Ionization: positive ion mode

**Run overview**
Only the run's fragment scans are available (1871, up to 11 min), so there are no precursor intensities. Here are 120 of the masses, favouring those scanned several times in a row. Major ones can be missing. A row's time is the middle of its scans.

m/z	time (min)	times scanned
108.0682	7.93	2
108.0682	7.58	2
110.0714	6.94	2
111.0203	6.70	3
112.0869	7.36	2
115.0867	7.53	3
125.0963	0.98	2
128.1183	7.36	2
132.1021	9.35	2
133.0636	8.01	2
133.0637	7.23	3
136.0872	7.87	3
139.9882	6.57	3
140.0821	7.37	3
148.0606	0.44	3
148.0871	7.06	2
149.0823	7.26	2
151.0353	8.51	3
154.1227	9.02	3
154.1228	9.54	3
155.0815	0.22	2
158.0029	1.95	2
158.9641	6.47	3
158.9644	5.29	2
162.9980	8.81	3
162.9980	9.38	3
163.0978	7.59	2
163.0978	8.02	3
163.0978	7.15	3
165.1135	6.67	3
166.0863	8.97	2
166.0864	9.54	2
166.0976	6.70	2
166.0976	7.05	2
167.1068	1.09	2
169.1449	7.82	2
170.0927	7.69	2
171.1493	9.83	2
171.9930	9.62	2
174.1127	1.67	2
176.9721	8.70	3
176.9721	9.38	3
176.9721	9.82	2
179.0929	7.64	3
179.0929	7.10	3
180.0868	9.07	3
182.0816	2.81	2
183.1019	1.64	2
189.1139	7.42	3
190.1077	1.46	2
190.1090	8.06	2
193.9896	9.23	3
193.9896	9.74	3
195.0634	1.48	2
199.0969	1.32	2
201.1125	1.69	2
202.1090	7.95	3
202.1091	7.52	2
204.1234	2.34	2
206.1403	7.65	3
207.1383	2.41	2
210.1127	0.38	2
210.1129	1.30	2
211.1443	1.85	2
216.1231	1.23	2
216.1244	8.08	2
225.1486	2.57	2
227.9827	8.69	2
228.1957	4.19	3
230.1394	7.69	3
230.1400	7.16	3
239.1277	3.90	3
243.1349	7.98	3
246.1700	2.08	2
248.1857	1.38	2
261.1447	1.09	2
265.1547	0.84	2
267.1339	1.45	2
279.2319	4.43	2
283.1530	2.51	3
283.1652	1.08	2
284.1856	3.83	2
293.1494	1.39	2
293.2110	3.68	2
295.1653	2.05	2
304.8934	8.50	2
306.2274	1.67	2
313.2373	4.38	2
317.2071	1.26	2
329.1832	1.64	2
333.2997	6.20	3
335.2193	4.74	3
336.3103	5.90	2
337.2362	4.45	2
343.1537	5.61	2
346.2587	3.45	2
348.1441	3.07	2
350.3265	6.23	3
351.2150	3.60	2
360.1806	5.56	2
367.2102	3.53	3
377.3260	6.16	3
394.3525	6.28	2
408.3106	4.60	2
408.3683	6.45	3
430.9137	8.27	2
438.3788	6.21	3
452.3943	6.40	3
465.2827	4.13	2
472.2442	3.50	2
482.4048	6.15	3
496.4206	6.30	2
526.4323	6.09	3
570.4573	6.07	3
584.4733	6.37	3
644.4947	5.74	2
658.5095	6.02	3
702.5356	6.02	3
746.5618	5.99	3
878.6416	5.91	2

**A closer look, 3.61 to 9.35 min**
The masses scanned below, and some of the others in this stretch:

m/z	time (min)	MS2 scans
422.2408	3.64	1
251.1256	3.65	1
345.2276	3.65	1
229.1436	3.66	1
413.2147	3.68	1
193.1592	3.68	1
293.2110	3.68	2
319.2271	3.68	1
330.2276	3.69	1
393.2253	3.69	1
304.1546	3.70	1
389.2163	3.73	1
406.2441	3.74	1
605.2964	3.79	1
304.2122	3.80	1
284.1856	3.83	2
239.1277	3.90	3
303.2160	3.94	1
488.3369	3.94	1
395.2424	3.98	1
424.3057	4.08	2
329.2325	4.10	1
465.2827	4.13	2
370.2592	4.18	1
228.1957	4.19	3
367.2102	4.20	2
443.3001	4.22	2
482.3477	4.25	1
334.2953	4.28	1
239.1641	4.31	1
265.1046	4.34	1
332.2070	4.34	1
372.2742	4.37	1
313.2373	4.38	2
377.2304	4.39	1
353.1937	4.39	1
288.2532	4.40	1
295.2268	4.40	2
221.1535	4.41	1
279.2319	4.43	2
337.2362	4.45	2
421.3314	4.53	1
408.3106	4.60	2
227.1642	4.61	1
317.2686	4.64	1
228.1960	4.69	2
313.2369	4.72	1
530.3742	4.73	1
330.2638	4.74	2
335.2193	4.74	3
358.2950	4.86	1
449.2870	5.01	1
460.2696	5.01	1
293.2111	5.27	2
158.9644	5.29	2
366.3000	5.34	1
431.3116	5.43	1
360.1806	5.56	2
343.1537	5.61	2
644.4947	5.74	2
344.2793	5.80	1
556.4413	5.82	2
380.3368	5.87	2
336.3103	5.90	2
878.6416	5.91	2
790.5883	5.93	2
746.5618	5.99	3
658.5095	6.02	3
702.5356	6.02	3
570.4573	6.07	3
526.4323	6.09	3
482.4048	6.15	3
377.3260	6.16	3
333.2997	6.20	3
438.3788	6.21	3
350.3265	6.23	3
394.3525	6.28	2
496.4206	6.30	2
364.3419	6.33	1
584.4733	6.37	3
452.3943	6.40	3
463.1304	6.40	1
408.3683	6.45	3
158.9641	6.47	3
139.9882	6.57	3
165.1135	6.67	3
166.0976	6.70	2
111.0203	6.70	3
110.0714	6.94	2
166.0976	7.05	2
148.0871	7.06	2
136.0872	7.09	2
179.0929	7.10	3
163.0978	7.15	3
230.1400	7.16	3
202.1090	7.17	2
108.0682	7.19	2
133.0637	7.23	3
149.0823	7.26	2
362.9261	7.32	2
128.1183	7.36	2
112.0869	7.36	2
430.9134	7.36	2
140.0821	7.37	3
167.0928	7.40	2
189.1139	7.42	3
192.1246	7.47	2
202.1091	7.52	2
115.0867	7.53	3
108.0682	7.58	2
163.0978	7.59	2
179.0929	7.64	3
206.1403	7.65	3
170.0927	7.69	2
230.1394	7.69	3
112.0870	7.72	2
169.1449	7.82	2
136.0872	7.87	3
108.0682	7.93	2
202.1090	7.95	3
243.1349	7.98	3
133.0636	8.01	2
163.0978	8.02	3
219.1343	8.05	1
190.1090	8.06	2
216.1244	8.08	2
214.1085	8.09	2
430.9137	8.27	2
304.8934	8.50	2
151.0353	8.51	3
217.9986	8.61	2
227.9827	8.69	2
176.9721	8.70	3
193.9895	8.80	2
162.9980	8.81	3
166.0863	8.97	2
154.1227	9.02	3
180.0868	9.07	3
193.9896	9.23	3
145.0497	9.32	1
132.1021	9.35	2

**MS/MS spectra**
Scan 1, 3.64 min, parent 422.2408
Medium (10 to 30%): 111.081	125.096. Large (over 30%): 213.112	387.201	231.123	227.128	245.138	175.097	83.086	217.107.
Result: Best ion formula, uncertain: C19H36NO9+.
Peak assignments: 83.086 C6H11+; 111.081 C7H11O+; 125.096 C8H13O+; 175.097 C8H15O4+; 213.112 C11H17O4+; 217.107 C10H17O5+; 227.128 C12H19O4+ (C7H17NO5 lost); 231.123 C11H19O5+ (C8H17NO4 lost); 245.138 C12H21O5+ (C7H15NO4 lost); 387.201 C19H31O8+ (H2O + NH3 lost)

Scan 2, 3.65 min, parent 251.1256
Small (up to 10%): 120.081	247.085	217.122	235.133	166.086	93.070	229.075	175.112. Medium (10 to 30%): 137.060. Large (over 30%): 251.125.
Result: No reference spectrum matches. No formula scored well. By mass alone: 120.081 C8H10N+, 93.070 C7H9+. Possible markers: 120.081 (phenylalanine immonium).

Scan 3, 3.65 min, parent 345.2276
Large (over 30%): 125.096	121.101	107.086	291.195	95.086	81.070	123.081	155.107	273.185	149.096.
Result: The ion is C18H33O6+.
Peak assignments: 81.070 C6H9+; 95.086 C7H11+; 107.086 C8H11+; 121.101 C9H13+; 123.081 C8H11O+; 125.096 C8H13O+; 149.096 C10H13O+; 155.107 C9H15O2+ (C9H18O4 lost); 273.185 C18H25O2+; 291.195 C18H27O3+ (3 H2O lost)

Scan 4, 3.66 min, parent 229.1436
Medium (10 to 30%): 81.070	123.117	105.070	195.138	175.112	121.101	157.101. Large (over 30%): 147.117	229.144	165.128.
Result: Level 3: C12H20O4 | [M+H]+ | FA 12:2;O2 or isomer. Only the carbons, unsaturation and extra oxygens of the chain are known. Compound class: fatty acid.
Peak assignments: 81.070 C6H9+ (C6H12O4 lost); 105.070 C8H9+; 121.101 C9H13+ (C3H8O4 lost); 123.117 C9H15+ (C3H6O4 lost); 147.117 C11H15+; 157.101 C12H13+; 165.128 C11H17O+ (CH2O2 + H2O lost); 175.112 C12H15O+ (3 H2O lost); 229.144 precursor

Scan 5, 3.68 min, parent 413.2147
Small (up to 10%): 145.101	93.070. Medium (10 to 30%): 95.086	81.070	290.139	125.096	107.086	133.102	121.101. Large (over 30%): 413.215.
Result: C19H34NaO8+; most likely C19H34O8 as [M+Na]+. No structure assigned. A better scan would help confirm this.
Peak assignments: 81.070 C6H9+; 93.070 C7H9+; 95.086 C7H11+; 107.086 C8H11+; 121.101 C9H13+; 125.096 C8H13O+; 133.102 C10H13+; 145.101 C11H13+; 413.215 precursor

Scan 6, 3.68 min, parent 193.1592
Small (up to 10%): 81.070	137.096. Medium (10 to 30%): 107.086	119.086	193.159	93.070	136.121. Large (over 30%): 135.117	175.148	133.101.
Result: C13H21O+; most likely C13H20O as [M+H]+. No structure assigned.
Structure candidates for C13H20O [M+H]+, most likely first: Ionone, CC(=O)C=CC1C(C)=CCCC1(C)C 0.05; 1-(3-methyl-6-prop-1-en-2-ylcyclohex-2-en-1-yl)propan-2-one, C=C(C)C1CCC(C)=CC1CC(C)=O 0.05; pseudoionone, CC(=O)C=CC=C(C)CCC=C(C)C 0.04; not listed 0.86
Peak assignments: 81.070 C6H9+ (C7H12O lost); 93.070 C7H9+ (C6H12O lost); 107.086 C8H11+ (C5H10O lost); 119.086 C9H11+ (C4H10O lost); 133.101 C10H13+ (C3H8O lost); 135.117 C10H15+ (C3H6O lost); 137.096 C9H13O+ (C4H8 lost); 175.148 C13H19+ (H2O lost); 193.159 precursor

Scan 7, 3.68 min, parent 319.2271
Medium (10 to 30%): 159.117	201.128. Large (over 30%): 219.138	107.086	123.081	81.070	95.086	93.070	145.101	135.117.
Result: The ion is C20H31O3+.
Peak assignments: 81.070 C6H9+; 93.070 C7H9+; 95.086 C7H11+; 107.086 C8H11+; 123.081 C8H11O+ (C12H20O2 lost); 135.117 C10H15+ (C10H16O3 lost); 145.101 C11H13+ (C9H18O3 lost); 159.117 C12H15+ (C8H16O3 lost); 201.128 C14H17O+ (C6H14O2 lost); 219.138 C14H19O2+ (C6H12O lost)

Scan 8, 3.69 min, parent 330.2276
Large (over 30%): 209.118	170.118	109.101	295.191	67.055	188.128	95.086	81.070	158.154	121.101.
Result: The ion is C17H32NO5+.
Peak assignments: 67.055 C5H7+; 81.070 C6H9+; 95.086 C7H11+; 109.101 C8H13+; 121.101 C9H13+; 158.154 C9H20NO+ (C8H12O4 lost); 170.118 C9H16NO2+ (C8H16O3 lost); 188.128 C9H18NO3+ (C8H14O2 lost); 295.191 C17H27O4+ (H2O + NH3 lost)

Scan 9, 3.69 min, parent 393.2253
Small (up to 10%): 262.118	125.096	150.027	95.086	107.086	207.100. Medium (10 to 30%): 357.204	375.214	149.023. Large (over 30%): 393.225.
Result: Best ion formula, uncertain: C20H34NaO6+.
Structure candidates for C20H34O6 [M+Na]+, most likely first: TXB2, CCCCCC(O)C=CC1OC(O)CC(O)C1CC=CCCCC(=O)O 0.26; prostaglandin G1, CCCCCC(C=CC1C2CC(OO2)C1CCCCCCC(=O)O)OO 0.05; not listed 0.69
Peak assignments: 95.086 C7H11+; 107.086 C8H11+; 125.096 C8H13O+; 149.023 C8H5O3+; 207.100 C10H16NaO3+ (C10H18O3 lost); 262.118 C13H19NaO4+•; 375.214 C20H32NaO5+ (H2O lost); 393.225 precursor

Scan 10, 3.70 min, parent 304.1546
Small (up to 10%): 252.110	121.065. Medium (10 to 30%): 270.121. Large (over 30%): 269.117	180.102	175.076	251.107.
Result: The ion is C17H22NO4+.
Peak assignments: 121.065 C8H9O+ (C9H13NO3 lost); 175.076 C11H11O2+ (C6H11NO2 lost); 180.102 C10H14NO2+ (C7H8O2 lost); 251.107 C17H15O2+ (2 H2O + NH3 lost); 269.117 C17H17O3+ (H2O + NH3 lost)

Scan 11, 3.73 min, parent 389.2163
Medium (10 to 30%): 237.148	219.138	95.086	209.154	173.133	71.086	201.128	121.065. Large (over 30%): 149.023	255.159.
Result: C19H33O8+; most likely C19H32O8 as [M+H]+. No structure assigned.
Peak assignments: 71.086 C5H11+; 95.086 C7H11+; 121.065 C8H9O+; 149.023 C8H5O3+; 173.133 C13H17+; 201.128 C14H17O+; 209.154 C13H21O2+ (C6H12O6 lost); 237.148 C14H21O3+ (C5H12O5 lost); 255.159 C14H23O4+ (C5H10O4 lost)

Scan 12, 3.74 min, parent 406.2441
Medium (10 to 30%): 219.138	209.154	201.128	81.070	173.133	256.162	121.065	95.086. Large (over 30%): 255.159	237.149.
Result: Elutes with scan 11, and together they fit one molecule, C19H32O8, as [M+H]+ there and [M+NH4]+ here. So this ion is probably C19H36NO8+.
Peak assignments: 81.070 C6H9+; 95.086 C7H11+; 121.065 C8H9O+; 173.133 C13H17+; 201.128 C14H17O+; 209.154 C13H21O2+ (C6H15NO6 lost); 219.138 C14H19O2+; 255.159 C14H23O4+ (C5H13NO4 lost)

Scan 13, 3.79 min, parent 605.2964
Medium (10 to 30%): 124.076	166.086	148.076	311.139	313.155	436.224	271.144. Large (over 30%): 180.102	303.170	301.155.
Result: C33H41N4O7+; most likely C33H40N4O7 as [M+H]+. No structure assigned. Likely class: Tetrapyrroles and derivatives.
Peak assignments: 124.076 C7H10NO+; 148.076 C9H10NO+; 166.086 C9H12NO2+; 180.102 C10H14NO2+; 271.144 C16H19N2O2+; 301.155 C17H21N2O3+; 303.170 C17H23N2O3+; 311.139 C18H19N2O3+; 313.155 C18H21N2O3+; 436.224 C25H30N3O4+ (C8H11NO3 lost)

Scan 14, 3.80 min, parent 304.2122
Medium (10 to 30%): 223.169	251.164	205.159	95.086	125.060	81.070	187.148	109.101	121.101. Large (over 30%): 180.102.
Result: C15H30NO5+; most likely C15H26O5 as [M+NH4]+. No structure assigned.
Structure candidates for C15H26O5 [M+NH4]+, most likely first: 7-oxopentadecanedioic acid, O=C(O)CCCCCCCC(=O)CCCCCC(=O)O 0.11; not listed 0.89
Peak assignments: 81.070 C6H9+; 95.086 C7H11+; 109.101 C8H13+ (C7H17NO5 lost); 121.101 C9H13+; 125.060 C7H9O2+; 187.148 C14H19+; 205.159 C14H21O+; 223.169 C14H23O2+; 251.164 C15H23O3+ (2 H2O + NH3 lost)

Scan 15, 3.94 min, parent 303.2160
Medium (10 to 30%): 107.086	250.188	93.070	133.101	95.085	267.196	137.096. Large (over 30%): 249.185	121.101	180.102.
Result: C16H31O5+; most likely C16H30O5 as [M+H]+. No structure assigned. Likely class: Fatty Acyls.
Peak assignments: 93.070 C7H9+; 95.085 C7H11+; 107.086 C8H11+; 121.101 C9H13+; 133.101 C10H13+; 137.096 C9H13O+; 249.185 C16H25O2+ (3 H2O lost); 267.196 C16H27O3+ (2 H2O lost)

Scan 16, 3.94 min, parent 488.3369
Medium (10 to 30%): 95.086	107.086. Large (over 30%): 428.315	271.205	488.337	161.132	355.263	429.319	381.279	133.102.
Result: Best ion formula, uncertain: C29H46NO5+.
Peak assignments: 95.086 C7H11+; 107.086 C8H11+; 133.102 C10H13+; 161.132 C12H17+; 271.205 C19H27O+; 355.263 C24H35O2+ (C5H11NO3 lost); 381.279 C26H37O2+ (C3H9NO3 lost); 428.315 C27H42NO3+ (C2H4O2 lost); 488.337 precursor

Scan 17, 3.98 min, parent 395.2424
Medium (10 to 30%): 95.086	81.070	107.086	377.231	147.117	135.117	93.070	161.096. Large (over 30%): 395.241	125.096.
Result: Best ion formula, uncertain: C22H35O6+. A better scan would help confirm this.
Peak assignments: 81.070 C6H9+; 93.070 C7H9+; 95.086 C7H11+; 107.086 C8H11+; 125.096 C8H13O+; 135.117 C10H15+; 147.117 C11H15+; 161.096 C11H13O+; 377.231 C22H33O5+ (H2O lost); 395.241 precursor

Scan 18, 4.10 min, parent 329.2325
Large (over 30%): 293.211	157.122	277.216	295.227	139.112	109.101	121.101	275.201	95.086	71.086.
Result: C18H33O5+; most likely C18H32O5 as [M+H]+. No structure assigned.
Peak assignments: 71.086 C5H11+; 95.086 C7H11+; 109.101 C8H13+; 121.101 C9H13+; 139.112 C9H15O+ (C9H18O4 lost); 157.122 C9H17O2+ (C9H16O3 lost); 275.201 C18H27O2+ (3 H2O lost); 293.211 C18H29O3+ (2 H2O lost)

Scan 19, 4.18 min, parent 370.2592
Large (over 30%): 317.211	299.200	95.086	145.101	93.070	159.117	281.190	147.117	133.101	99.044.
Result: C20H36NO5+; most likely C20H32O5 as [M+NH4]+. No structure assigned.
Peak assignments: 93.070 C7H9+; 95.086 C7H11+; 99.044 C5H7O2+; 133.101 C10H13+; 145.101 C11H13+; 147.117 C11H15+; 159.117 C12H15+; 281.190 C20H25O+; 299.200 C20H27O2+; 317.211 C20H29O3+ (2 H2O + NH3 lost)

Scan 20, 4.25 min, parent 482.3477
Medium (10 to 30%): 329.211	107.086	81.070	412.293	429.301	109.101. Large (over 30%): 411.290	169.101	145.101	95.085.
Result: C27H48NO6+; most likely C27H44O6 as [M+NH4]+. No structure assigned. Likely class: Steroids and steroid derivatives.
Peak assignments: 81.070 C6H9+; 95.085 C7H11+; 107.086 C8H11+; 109.101 C8H13+; 145.101 C11H13+; 169.101 C13H13+; 411.290 C27H39O3+; 429.301 C27H41O4+ (2 H2O + NH3 lost)

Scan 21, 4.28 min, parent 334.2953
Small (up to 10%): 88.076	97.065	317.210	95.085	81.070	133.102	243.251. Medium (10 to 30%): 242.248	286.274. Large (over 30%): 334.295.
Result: Best ion formula, uncertain: C18H40NO4+. A better scan would help confirm this.
Peak assignments: 81.070 C6H9+; 88.076 C4H10NO+; 95.085 C7H11+; 97.065 C6H9O+; 133.102 C10H13+; 242.248 C15H32NO+ (C3H8O3 lost); 286.274 C17H36NO2+ (CH4O2 lost); 334.295 precursor

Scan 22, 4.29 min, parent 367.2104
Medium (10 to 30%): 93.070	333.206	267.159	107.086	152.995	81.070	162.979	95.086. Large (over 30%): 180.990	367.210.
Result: Best ion formula, uncertain: C18H32NaO6+. A better scan would help confirm this.
Peak assignments: 81.070 C6H9+; 93.070 C7H9+; 95.086 C7H11+; 107.086 C8H11+; 267.159 C15H23O4+; 367.210 precursor

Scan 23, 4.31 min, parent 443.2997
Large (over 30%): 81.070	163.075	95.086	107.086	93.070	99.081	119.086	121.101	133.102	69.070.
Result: C24H43O7+; most likely C24H42O7 as [M+H]+. No structure assigned.
Structure candidates for C24H42O7 [M+H]+, most likely first: CC(CCOC(=O)CCC(=O)O)CCC1(C)C(C)CCC2(C)C1CC(O)C(O)C2(C)O 0.13; not listed 0.87
Peak assignments: 69.070 C5H9+; 81.070 C6H9+; 93.070 C7H9+; 95.086 C7H11+; 99.081 C6H11O+; 107.086 C8H11+; 119.086 C9H11+; 121.101 C9H13+; 133.102 C10H13+; 163.075 C10H11O2+

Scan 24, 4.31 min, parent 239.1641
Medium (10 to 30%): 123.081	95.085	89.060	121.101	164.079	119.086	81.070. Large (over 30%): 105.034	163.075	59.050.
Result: Best ion formula, uncertain: C14H23O3+.
Peak assignments: 59.050 C3H7O+ (C11H16O2 lost); 81.070 C6H9+ (C8H14O3 lost); 95.085 C7H11+ (C7H12O3 lost); 105.034 C7H5O+; 119.086 C9H11+ (C5H12O3 lost); 121.101 C9H13+ (C5H10O3 lost); 123.081 C8H11O+ (C6H12O2 lost)

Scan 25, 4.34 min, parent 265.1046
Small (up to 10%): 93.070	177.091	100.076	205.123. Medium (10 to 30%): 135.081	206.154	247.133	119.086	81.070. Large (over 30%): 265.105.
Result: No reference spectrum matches. No formula scored well. By mass alone: 135.081 C9H11O+, 119.086 C9H11+, 100.076 C5H10NO+, 93.070 C7H9+, 81.070 C6H9+.

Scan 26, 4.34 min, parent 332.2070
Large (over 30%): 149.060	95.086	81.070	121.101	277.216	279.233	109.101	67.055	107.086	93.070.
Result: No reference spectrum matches. Formula candidates: C16H30NO6+ 0.64. If C16H30NO6+: fragments: 149.060 C9H9O2+, 121.101 C9H13+, 109.101 C8H13+, 107.086 C8H11+, 95.086 C7H11+, 93.070 C7H9+, 81.070 C6H9+, 67.055 C5H7+.

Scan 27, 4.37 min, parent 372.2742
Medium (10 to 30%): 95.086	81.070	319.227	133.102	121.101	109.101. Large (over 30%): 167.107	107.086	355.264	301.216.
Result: C20H38NO5+; most likely C20H34O5 as [M+NH4]+. No structure assigned.
Peak assignments: 81.070 C6H9+; 95.086 C7H11+; 107.086 C8H11+; 109.101 C8H13+; 121.101 C9H13+; 133.102 C10H13+; 167.107 C10H15O2+; 301.216 C20H29O2+; 319.227 C20H31O3+ (2 H2O + NH3 lost)

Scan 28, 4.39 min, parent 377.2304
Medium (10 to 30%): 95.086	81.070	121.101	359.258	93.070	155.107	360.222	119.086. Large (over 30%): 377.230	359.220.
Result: Appears at about the same time as scan 27, and together they fit one molecule, C20H34O5, as [M+NH4]+ there and [M+Na]+ here. That would make the ion C20H34NaO5+.
Peak assignments: 81.070 C6H9+; 93.070 C7H9+; 95.086 C7H11+; 119.086 C9H11+; 121.101 C9H13+; 155.107 C9H15O2+; 359.220 C20H32NaO4+ (H2O lost); 377.230 precursor

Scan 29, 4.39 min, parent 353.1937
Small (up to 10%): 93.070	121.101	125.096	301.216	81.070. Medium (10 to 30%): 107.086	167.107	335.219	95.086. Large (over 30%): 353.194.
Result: C17H30NaO6+; most likely C17H30O6 as [M+Na]+. No structure assigned. Another ion of the same compound would help confirm this.
Peak assignments: 81.070 C6H9+; 93.070 C7H9+; 95.086 C7H11+; 107.086 C8H11+; 121.101 C9H13+; 125.096 C8H13O+; 167.107 C10H15O2+ (C7H15NaO4 lost); 353.194 precursor

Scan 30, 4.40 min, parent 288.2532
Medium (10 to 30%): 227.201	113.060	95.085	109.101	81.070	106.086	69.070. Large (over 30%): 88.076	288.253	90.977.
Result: C16H34NO3+; most likely C16H33NO3 as [M+H]+. No structure assigned.
Peak assignments: 69.070 C5H9+; 81.070 C6H9+; 88.076 C4H10NO+; 95.085 C7H11+; 106.086 C4H12NO2+ (C12H22O lost); 109.101 C8H13+; 113.060 C6H9O2+; 227.201 C14H27O2+ (C2H7NO lost); 288.253 precursor

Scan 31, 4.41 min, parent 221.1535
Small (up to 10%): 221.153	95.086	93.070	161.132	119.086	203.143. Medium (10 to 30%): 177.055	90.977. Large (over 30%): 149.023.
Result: Best ion formula, uncertain: C14H21O2+. Some main peaks are unassigned, so the spectrum may be mixed.

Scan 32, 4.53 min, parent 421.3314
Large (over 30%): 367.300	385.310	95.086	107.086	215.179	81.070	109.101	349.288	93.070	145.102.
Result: The ion is C26H45O4+. Likely class: Steroids and steroid derivatives.
Peak assignments: 81.070 C6H9+; 93.070 C7H9+; 95.086 C7H11+; 107.086 C8H11+; 109.101 C8H13+; 145.102 C11H13+; 215.179 C16H23+; 349.288 C26H37+; 367.300 C26H39O+ (3 H2O lost); 385.310 C26H41O2+ (2 H2O lost)

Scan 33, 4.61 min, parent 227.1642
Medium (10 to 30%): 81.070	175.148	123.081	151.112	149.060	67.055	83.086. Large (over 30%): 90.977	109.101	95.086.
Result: The ion is C13H23O3+.
Peak assignments: 67.055 C5H7+ (C8H16O3 lost); 81.070 C6H9+ (C7H14O3 lost); 83.086 C6H11+ (C7H12O3 lost); 95.086 C7H11+ (C6H12O3 lost); 109.101 C8H13+ (C5H10O3 lost); 123.081 C8H11O+ (C5H12O2 lost); 151.112 C10H15O+ (C3H8O2 lost)

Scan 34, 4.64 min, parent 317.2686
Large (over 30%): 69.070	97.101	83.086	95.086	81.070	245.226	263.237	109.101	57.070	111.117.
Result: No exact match. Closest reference: Methyl 12-hydroxyoctadecanoate, CCCCCCC(O)CCCCCCCCCCC(=O)OC ([M+H]+ 315.2894), shifted by +1.9793 (+O -CH2). Ion C18H37O4+, neutral C18H36O4. The scaffold is a hypothesis.
Peak assignments: 57.070 C4H9+; 69.070 C5H9+; 81.070 C6H9+; 83.086 C6H11+; 95.086 C7H11+; 97.101 C7H13+; 109.101 C8H13+; 111.117 C8H15+

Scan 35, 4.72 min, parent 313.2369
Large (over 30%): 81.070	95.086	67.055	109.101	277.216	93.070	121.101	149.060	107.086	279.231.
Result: Level 3: related to the [M+H-H2O]+ ion of 8-hydroxy-8-(3-octyloxiran-2-yl)octanoic acid, CCCCCCCCC1OC1C(O)CCCCCCC(=O)O, with +O (+15.9949 Da). Ion formula C18H33O4+. Probably an extra oxygen (hydroxylated or oxidized form); the site is not known. The formula is firmer than the structure.
Peak assignments: 67.055 C5H7+; 81.070 C6H9+; 93.070 C7H9+; 95.086 C7H11+; 107.086 C8H11+; 109.101 C8H13+; 121.101 C9H13+ (C9H20O4 lost); 277.216 C18H29O2+ (2 H2O lost)

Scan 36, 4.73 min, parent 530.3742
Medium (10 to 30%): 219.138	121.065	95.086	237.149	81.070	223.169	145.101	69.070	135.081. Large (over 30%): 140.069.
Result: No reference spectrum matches. No formula scored well. By mass alone: 145.101 C11H13+, 135.081 C9H11O+, 121.065 C8H9O+, 95.086 C7H11+, 81.070 C6H9+, 69.070 C5H9+.

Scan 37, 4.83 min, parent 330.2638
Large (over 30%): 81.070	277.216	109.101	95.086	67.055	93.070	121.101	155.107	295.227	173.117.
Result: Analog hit: Protolichesterinic acid | C=C1C(=O)OC(CCCCCCCCCCCCC)C1C(=O)O | [M+NH4]+ | delta -12.0000 | -C. Formula C18H32O4, [M+NH4]+. Treat the relationship as a lead only.
Peak assignments: 67.055 C5H7+; 81.070 C6H9+; 93.070 C7H9+; 95.086 C7H11+; 109.101 C8H13+; 121.101 C9H13+; 277.216 C18H29O2+ (2 H2O + NH3 lost); 295.227 C18H31O3+ (H2O + NH3 lost)

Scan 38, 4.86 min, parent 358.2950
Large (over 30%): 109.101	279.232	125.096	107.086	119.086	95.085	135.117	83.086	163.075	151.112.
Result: The ion is C20H40NO4+.
Peak assignments: 83.086 C6H11+; 95.085 C7H11+; 107.086 C8H11+; 109.101 C8H13+; 119.086 C9H11+; 125.096 C8H13O+; 135.117 C10H15+; 151.112 C10H15O+; 163.075 C10H11O2+; 279.232 C18H31O2+

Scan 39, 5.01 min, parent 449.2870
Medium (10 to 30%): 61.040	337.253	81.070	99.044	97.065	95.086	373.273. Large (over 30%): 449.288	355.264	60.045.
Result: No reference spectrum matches. No formula scored well. By mass alone: 99.044 C5H7O2+, 97.065 C6H9O+, 95.086 C7H11+, 81.070 C6H9+, 60.045 C2H6NO+.

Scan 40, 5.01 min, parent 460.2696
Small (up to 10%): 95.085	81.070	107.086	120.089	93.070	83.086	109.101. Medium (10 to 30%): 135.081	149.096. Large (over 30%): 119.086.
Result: The ion is C26H38NO6+.
Peak assignments: 81.070 C6H9+; 83.086 C6H11+; 93.070 C7H9+; 95.085 C7H11+; 107.086 C8H11+; 109.101 C8H13+; 119.086 C9H11+; 135.081 C9H11O+; 149.096 C10H13O+

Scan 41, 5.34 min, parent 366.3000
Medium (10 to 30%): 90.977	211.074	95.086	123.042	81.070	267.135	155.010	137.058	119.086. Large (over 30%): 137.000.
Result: Best ion formula, uncertain: C22H40NO3+. Some main peaks are unassigned, so the spectrum may be mixed.

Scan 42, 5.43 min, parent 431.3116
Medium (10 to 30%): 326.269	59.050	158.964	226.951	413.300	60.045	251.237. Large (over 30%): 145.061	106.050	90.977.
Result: C22H43N2O6+; most likely C22H42N2O6 as [M+H]+. No structure assigned. Likely class: Carboxylic acids and derivatives.
Peak assignments: 59.050 C3H7O+; 60.045 C2H6NO+; 106.050 C3H8NO3+; 145.061 C5H9N2O3+; 251.237 C17H31O+ (C5H12N2O5 lost); 326.269 C19H36NO3+ (C3H7NO3 lost); 413.300 C22H41N2O5+ (H2O lost)

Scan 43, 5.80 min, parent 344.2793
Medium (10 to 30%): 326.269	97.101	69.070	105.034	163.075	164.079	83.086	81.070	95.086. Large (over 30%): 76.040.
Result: The ion is C19H38NO4+. Likely class: Carboxylic acids and derivatives.
Peak assignments: 69.070 C5H9+; 76.040 C2H6NO2+; 81.070 C6H9+; 83.086 C6H11+; 95.086 C7H11+; 97.101 C7H13+; 105.034 C7H5O+; 163.075 C10H11O2+; 326.269 C19H36NO3+ (H2O lost)

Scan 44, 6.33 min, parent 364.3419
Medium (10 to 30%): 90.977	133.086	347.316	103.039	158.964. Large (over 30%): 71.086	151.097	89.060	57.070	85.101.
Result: C20H46NO4+; most likely C20H42O4 as [M+NH4]+. No structure assigned. Likely class: Organooxygen compounds.
Structure candidates for C20H42O4 [M+NH4]+, most likely first: 2-[2-(2-tetradecoxyethoxy)ethoxy]ethanol, CCCCCCCCCCCCCCOCCOCCOCCO 0.44; not listed 0.56
Peak assignments: 57.070 C4H9+; 71.086 C5H11+; 85.101 C6H13+; 103.039 C4H7O3+; 151.097 C6H15O4+; 347.316 C20H43O4+ (NH3 lost)

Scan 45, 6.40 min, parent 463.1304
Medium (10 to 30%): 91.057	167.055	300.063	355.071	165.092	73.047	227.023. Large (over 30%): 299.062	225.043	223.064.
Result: Likely siloxane background ion.

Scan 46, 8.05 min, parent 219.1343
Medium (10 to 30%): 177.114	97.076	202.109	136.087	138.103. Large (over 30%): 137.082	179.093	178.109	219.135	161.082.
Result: The ion is C10H15N6+.
Peak assignments: 97.076 C5H9N2+ (C5H6N4 lost); 136.087 C7H10N3+ (C3H5N3 lost); 137.082 C6H9N4+ (C4H6N2 lost); 138.103 C7H12N3+ (C3H3N3 lost); 161.082 C8H9N4+ (C2H6N2 lost); 178.109 C8H12N5+ (C2H3N lost); 202.109 C10H12N5+ (NH3 lost); 219.135 precursor

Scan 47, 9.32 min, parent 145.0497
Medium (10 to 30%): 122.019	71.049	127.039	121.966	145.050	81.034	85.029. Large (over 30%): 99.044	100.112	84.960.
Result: The ion is C6H9O4+.
Peak assignments: 71.049 C4H7O+ (C2H2O3 lost); 81.034 C5H5O+ (CH2O2 + H2O lost); 85.029 C4H5O2+ (C2H4O2 lost); 99.044 C5H7O2+ (CH2O2 lost); 127.039 C6H7O3+ (H2O lost); 145.050 precursor

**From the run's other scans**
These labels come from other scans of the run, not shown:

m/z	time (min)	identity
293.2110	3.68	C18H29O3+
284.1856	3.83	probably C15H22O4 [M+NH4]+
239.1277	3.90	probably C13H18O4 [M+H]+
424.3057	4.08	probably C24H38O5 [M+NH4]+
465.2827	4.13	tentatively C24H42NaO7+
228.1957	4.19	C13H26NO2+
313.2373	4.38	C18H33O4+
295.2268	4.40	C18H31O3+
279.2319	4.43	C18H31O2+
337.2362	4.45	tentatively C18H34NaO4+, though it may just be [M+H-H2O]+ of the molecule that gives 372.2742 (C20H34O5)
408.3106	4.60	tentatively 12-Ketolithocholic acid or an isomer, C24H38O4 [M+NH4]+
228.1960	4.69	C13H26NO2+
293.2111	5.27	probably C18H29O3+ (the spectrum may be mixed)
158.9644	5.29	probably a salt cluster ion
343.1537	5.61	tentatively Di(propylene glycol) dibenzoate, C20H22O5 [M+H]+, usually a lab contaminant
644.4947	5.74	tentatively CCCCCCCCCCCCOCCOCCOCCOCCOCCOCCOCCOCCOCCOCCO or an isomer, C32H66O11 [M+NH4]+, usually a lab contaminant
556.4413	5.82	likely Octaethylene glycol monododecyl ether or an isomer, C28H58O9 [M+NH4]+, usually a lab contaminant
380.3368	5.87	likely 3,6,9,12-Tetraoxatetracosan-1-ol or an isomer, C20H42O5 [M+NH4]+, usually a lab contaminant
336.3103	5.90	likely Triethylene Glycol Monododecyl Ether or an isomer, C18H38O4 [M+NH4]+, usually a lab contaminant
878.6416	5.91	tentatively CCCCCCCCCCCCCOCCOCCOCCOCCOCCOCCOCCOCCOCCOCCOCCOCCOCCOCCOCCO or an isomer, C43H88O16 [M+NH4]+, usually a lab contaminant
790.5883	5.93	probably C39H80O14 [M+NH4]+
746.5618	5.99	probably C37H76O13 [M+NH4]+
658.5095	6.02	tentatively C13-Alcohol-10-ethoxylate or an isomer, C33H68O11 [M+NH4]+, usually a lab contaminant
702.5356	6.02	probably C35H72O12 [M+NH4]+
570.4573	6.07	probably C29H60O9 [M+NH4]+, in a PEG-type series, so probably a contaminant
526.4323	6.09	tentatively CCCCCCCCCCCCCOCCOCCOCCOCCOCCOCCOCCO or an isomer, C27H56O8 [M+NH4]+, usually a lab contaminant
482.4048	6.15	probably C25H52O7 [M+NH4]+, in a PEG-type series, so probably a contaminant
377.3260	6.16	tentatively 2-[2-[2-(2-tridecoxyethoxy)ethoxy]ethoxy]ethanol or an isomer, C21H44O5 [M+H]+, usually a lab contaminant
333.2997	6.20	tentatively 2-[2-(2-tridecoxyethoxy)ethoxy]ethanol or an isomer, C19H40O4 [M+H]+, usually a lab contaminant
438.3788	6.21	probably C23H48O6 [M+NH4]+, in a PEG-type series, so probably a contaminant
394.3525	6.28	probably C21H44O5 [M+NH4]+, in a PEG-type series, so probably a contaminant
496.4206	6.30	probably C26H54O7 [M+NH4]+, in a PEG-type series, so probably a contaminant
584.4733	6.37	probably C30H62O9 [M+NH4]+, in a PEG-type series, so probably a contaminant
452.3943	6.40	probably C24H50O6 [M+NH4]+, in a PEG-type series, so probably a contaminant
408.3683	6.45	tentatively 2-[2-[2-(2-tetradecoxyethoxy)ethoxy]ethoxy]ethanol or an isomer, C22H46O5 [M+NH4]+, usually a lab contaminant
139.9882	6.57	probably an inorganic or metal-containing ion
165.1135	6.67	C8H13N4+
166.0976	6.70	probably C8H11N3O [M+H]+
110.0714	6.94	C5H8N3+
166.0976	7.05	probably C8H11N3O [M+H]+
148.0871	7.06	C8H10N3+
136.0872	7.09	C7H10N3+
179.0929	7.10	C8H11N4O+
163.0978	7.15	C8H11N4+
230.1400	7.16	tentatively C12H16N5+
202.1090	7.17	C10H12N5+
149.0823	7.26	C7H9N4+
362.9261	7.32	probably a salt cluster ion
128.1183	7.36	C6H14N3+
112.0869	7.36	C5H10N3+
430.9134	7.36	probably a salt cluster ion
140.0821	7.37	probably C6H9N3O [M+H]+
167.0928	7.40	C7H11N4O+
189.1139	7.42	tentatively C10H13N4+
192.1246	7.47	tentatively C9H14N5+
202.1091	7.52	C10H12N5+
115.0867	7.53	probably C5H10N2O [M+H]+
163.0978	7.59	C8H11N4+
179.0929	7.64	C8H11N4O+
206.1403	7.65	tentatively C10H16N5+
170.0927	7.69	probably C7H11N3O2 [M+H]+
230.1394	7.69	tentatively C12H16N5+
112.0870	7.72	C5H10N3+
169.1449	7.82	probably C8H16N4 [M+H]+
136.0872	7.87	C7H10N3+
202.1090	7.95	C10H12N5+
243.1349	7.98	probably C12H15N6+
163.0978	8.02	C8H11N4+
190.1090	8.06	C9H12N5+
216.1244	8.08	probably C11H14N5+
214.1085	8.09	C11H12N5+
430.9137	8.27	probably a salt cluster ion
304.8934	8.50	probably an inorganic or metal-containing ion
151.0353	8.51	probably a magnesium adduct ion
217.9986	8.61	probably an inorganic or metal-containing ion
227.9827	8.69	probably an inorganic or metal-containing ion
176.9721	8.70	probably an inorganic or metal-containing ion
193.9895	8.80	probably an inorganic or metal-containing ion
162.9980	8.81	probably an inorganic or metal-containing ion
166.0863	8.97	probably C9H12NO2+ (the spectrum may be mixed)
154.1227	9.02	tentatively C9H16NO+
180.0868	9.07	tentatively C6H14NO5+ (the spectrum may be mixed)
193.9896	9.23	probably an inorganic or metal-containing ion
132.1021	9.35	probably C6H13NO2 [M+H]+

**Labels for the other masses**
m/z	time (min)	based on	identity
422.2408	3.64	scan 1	tentatively C19H36NO9+
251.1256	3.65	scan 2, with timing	probably [M+Na]+ of the molecule that gives 229.1436 (tentatively FA 12:2;O2 or an isomer)
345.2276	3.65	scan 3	C18H33O6+
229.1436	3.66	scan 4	tentatively FA 12:2;O2 or an isomer, C12H20O4 [M+H]+
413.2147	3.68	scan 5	probably C19H34O8 [M+Na]+
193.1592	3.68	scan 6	probably C13H20O [M+H]+
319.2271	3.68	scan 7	C20H31O3+
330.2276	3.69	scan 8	C17H32NO5+
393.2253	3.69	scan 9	tentatively C20H34NaO6+
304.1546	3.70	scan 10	C17H22NO4+
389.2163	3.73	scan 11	probably C19H32O8 [M+H]+
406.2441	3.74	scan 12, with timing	probably [M+NH4]+ of the molecule that gives 389.2163 (C19H32O8)
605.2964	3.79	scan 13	probably C33H40N4O7 [M+H]+
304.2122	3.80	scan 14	probably C15H26O5 [M+NH4]+
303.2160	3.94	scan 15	probably C16H30O5 [M+H]+
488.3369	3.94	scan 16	tentatively C29H46NO5+
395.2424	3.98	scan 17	tentatively C22H35O6+
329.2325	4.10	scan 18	probably C18H32O5 [M+H]+
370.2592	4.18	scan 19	probably C20H32O5 [M+NH4]+
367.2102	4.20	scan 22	tentatively C18H32NaO6+
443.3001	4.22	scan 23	probably C24H42O7 [M+H]+
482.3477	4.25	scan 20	probably C27H44O6 [M+NH4]+
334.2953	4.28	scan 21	tentatively C18H40NO4+
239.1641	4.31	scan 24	tentatively C14H23O3+
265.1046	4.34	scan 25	unlabelled
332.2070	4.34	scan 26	unlabelled
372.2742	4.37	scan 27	probably C20H34O5 [M+NH4]+
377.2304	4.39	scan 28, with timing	probably [M+Na]+ of the molecule that gives 372.2742 (C20H34O5)
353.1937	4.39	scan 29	probably C17H30O6 [M+Na]+
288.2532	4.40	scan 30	probably C16H33NO3 [M+H]+
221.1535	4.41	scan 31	tentatively C14H21O2+ (the spectrum may be mixed)
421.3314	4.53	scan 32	C26H45O4+
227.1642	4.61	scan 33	C13H23O3+
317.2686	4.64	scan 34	probably C18H36O4 [M+H]+
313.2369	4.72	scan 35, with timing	probably [M+H]+ of the molecule that gives 330.2638 (C18H32O4)
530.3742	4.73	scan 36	unlabelled
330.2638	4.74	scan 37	probably C18H32O4 [M+NH4]+
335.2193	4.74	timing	probably [M+Na]+ of the molecule that gives 330.2638 (C18H32O4)
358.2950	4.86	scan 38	C20H40NO4+
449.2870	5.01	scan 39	unlabelled
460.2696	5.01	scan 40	C26H38NO6+
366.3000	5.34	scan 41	tentatively C22H40NO3+ (the spectrum may be mixed)
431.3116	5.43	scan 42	probably C22H42N2O6 [M+H]+
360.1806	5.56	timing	probably [M+NH4]+ of the molecule that gives 343.1537 (tentatively Di(propylene glycol) dibenzoate), usually a lab contaminant
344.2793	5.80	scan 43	C19H38NO4+
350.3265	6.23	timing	probably [M+NH4]+ of the molecule that gives 333.2997 (tentatively 2-[2-(2-tridecoxyethoxy)ethoxy]ethanol or an isomer), usually a lab contaminant
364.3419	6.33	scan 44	probably C20H42O4 [M+NH4]+, in a PEG-type series, so probably a contaminant
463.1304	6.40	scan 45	probably a siloxane background ion
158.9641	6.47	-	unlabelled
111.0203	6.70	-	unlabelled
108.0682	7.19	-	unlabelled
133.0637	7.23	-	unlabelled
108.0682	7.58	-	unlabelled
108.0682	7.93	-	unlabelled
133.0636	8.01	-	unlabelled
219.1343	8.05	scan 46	C10H15N6+
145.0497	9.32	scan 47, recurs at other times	C6H9O4+ (perhaps background, or a peak's tail)

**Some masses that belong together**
- At 3.66 min, 2 masses probably come from one molecule, tentatively FA 12:2;O2 or an isomer (C12H20O4): 229.1436 [M+H]+ and 251.1256 [M+Na]+.
- At 3.73 min, 2 masses probably come from one molecule, C19H32O8: 389.2163 [M+H]+ and 406.2441 [M+NH4]+.
- At 4.37 min, 2 masses probably come from one molecule, C20H34O5: 372.2742 [M+NH4]+ and 377.2304 [M+Na]+.
- At 4.74 min, 3 masses probably come from one molecule, C18H32O4: 330.2638 [M+NH4]+, 313.2369 [M+H]+ and 335.2193 [M+Na]+.
- At 5.61 min, 2 masses probably come from one molecule, tentatively Di(propylene glycol) dibenzoate (C20H22O5), usually a lab contaminant: 343.1537 [M+H]+ and 360.1806 [M+NH4]+.
- At 6.20 min, 2 masses probably come from one molecule, tentatively 2-[2-(2-tridecoxyethoxy)ethoxy]ethanol or an isomer (C19H40O4), usually a lab contaminant: 333.2997 [M+H]+ and 350.3265 [M+NH4]+.